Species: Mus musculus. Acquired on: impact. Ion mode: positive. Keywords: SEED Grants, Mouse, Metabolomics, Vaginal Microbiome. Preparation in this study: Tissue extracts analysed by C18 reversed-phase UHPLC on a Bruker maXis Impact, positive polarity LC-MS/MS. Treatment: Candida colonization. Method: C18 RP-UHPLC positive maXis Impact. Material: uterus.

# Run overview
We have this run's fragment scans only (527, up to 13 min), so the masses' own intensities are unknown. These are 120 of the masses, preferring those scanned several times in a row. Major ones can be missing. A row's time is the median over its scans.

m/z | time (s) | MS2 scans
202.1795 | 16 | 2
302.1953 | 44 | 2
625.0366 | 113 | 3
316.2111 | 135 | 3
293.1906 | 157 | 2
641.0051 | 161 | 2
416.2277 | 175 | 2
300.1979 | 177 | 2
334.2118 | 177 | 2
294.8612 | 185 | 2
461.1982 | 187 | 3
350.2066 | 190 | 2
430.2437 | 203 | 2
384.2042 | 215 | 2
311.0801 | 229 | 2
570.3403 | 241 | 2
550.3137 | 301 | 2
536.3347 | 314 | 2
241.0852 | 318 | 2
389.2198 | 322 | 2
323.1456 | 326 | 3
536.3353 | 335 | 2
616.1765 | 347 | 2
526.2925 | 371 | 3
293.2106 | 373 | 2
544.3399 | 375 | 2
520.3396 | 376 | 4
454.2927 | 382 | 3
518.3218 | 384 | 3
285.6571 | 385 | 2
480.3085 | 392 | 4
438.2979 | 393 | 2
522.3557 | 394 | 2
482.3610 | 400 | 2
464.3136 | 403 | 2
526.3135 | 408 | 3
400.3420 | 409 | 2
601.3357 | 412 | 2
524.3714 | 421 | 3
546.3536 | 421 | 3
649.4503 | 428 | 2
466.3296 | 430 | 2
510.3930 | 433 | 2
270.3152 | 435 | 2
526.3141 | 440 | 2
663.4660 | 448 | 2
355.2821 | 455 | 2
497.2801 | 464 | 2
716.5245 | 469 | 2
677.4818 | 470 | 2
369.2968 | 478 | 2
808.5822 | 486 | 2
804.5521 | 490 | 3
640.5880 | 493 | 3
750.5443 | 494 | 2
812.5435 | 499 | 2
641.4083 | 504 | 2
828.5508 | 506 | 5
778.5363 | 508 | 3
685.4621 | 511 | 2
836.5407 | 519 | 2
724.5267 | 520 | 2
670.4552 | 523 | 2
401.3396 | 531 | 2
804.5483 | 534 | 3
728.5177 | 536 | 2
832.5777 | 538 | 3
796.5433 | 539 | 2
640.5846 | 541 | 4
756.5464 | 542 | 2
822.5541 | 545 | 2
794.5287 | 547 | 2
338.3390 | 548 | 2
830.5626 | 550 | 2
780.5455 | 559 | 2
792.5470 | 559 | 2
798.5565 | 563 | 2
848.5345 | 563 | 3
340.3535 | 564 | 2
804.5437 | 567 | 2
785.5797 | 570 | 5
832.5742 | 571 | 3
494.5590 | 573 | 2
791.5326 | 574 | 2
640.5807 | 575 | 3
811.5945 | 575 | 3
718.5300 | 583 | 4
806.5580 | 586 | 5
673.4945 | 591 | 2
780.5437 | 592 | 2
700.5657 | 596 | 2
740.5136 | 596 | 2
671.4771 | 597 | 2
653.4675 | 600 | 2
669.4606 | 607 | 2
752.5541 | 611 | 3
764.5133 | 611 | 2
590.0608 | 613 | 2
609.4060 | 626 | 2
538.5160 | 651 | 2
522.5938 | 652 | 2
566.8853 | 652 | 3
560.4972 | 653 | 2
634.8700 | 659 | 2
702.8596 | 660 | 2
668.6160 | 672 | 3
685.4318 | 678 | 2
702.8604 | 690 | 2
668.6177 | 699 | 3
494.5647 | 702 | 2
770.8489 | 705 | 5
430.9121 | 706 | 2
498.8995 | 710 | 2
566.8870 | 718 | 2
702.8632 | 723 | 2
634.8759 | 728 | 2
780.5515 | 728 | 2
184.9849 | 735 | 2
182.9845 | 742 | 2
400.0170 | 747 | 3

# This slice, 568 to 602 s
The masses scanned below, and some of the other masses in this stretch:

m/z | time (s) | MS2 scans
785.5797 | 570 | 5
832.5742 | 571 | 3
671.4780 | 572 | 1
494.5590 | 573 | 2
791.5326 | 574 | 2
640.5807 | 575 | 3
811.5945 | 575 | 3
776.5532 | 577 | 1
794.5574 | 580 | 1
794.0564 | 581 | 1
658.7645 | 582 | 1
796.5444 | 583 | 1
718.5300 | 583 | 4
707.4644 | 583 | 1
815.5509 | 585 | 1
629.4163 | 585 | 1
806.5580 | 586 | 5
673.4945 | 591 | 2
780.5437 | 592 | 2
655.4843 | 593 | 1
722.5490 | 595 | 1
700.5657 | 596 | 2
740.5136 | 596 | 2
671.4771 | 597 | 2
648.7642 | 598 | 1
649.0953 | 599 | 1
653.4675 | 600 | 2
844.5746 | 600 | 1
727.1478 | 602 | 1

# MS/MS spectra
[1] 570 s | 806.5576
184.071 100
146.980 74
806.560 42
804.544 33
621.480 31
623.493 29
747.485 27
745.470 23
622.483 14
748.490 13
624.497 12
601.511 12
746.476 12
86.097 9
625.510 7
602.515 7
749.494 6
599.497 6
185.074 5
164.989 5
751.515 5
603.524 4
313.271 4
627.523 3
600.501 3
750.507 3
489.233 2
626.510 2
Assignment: Losses from the precursor: C3H9N to 747.485. Small ions: 86.097 C5H12N+. No confident formula. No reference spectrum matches.

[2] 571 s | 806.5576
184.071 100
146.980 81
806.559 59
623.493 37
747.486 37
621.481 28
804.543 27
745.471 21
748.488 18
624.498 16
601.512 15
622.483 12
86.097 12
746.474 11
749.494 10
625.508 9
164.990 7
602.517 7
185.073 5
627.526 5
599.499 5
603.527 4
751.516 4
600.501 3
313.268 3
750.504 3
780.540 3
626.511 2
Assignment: Losses from the precursor: C3H9N to 747.486. Small ions: 86.097 C5H12N+. No confident formula. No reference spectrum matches.

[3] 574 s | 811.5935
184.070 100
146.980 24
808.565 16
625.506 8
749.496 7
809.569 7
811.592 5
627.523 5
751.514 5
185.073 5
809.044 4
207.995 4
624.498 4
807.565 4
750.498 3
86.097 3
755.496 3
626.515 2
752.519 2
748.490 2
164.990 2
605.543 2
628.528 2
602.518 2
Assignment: Ion formula probably C45H84N2O8P+. Another ion of the same compound would help confirm this.

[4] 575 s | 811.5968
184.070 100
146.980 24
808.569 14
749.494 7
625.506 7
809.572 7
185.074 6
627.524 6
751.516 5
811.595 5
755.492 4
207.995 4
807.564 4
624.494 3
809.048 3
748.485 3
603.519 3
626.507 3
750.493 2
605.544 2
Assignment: Ion formula probably C45H84N2O8P+. Another ion of the same compound would help confirm this.

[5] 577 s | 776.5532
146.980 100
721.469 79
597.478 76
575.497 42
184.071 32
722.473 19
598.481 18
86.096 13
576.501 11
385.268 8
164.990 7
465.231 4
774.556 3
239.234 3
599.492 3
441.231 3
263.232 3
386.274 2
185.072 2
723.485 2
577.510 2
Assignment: Ion formula probably C45H79NO7P+.

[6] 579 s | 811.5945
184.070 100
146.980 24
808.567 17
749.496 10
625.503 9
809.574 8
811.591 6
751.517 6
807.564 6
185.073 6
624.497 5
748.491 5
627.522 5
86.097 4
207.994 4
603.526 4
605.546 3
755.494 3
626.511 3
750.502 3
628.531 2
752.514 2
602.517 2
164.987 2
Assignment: Ion formula probably C45H84N2O8P+. Another ion of the same compound would help confirm this.

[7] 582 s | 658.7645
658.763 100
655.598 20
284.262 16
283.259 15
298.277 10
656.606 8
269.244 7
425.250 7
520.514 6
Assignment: Reads as inorganic or metal-containing ion. A better scan would help confirm this.

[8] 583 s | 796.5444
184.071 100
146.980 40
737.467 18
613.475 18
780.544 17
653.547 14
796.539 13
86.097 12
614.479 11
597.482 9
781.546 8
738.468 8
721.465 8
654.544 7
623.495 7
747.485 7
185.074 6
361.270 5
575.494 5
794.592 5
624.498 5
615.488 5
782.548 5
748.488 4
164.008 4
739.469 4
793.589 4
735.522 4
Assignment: Ion formula probably C42H80NNaO9P+.
Assigned peaks: 86.097 = C5H12N+; 146.980 = C3HNO6+•; 164.008 = C2H8NNaO4P+; 361.270 = C21H38NaO3+; 796.539 = C42H80NNaO9P+ precursor

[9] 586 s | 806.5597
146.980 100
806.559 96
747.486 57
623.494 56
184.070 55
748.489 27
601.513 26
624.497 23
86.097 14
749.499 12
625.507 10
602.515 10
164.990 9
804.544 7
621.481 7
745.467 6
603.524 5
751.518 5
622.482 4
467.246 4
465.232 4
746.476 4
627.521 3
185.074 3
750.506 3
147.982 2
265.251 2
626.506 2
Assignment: Losses from the precursor: C3H9N to 747.486. Small ions: 86.097 C5H12N+. No confident formula. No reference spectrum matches.

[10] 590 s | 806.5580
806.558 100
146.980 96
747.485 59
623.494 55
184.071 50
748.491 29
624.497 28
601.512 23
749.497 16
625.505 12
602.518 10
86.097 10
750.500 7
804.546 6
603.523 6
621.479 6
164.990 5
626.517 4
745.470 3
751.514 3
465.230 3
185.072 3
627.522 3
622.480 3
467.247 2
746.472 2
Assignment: Losses from the precursor: C3H9N to 747.485. Small ions: 86.097 C5H12N+. No confident formula. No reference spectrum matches.

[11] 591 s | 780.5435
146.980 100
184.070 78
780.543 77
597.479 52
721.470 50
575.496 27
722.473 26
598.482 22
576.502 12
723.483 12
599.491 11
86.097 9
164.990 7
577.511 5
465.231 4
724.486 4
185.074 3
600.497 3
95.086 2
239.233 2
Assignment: Ion formula probably C44H77NO8P+. The selected precursor is its M+2 isotope peak.

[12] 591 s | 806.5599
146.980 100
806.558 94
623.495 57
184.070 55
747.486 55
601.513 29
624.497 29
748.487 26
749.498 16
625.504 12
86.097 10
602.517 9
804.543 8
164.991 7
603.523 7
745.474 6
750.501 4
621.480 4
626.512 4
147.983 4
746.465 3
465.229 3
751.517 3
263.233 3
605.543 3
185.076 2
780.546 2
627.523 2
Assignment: Losses from the precursor: C3H9N to 747.486. Small ions: 86.097 C5H12N+. No confident formula. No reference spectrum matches.

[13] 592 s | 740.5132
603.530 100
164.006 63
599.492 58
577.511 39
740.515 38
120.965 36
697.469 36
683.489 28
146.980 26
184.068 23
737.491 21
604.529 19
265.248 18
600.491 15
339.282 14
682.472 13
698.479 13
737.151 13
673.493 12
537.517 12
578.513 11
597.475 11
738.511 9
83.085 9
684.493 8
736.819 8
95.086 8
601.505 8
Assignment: Losses from the precursor: C2H8NO4P to 599.492. Small ions: 95.086 C7H11+, 83.085 C6H11+. No confident formula. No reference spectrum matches.

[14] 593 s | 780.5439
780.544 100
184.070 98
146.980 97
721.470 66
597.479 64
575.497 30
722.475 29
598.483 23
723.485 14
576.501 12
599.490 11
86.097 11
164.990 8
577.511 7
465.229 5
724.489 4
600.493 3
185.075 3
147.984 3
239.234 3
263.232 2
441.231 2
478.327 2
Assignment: Ion formula probably C44H77NO8P+. The selected precursor is its M+2 isotope peak.

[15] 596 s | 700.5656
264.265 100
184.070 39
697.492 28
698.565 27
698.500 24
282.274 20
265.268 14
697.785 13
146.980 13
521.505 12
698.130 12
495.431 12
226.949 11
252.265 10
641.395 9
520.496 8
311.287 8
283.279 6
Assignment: Candidate ion formulas, none certain: C38H80NNaO6P+ 0.09. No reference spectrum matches.

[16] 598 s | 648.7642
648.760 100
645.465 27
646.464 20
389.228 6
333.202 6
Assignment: Reads as inorganic or metal-containing ion. A better scan would help confirm this.

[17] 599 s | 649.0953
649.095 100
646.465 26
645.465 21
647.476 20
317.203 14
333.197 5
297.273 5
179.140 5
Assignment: Reads as inorganic or metal-containing ion. A better scan would help confirm this.

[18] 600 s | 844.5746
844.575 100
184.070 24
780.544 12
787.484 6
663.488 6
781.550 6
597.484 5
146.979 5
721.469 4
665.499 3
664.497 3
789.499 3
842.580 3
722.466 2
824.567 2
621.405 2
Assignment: Ion formula probably C45H83NO11P+. A better scan would help confirm this.

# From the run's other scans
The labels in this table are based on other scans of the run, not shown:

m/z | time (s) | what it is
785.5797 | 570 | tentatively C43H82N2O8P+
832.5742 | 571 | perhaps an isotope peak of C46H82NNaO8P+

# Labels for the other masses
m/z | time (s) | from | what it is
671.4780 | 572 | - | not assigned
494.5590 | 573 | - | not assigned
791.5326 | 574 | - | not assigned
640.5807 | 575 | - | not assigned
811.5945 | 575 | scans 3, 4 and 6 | tentatively C45H84N2O8P+
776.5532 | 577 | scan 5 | tentatively C45H79NO7P+
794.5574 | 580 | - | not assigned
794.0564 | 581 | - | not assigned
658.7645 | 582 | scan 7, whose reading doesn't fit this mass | not assigned
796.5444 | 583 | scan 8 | tentatively C42H80NNaO9P+
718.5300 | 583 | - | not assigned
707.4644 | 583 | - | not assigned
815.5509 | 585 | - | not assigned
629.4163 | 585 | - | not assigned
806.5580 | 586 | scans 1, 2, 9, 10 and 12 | not assigned
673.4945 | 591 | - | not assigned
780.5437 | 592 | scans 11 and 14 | perhaps an isotope peak of C44H77NO8P+
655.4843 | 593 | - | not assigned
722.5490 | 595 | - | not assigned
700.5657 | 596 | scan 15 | not assigned
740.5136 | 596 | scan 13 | not assigned
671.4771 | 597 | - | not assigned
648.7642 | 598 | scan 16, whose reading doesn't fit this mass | not assigned
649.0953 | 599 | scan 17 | probably an inorganic or metal-containing ion
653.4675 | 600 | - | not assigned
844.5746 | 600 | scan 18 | tentatively C45H83NO11P+
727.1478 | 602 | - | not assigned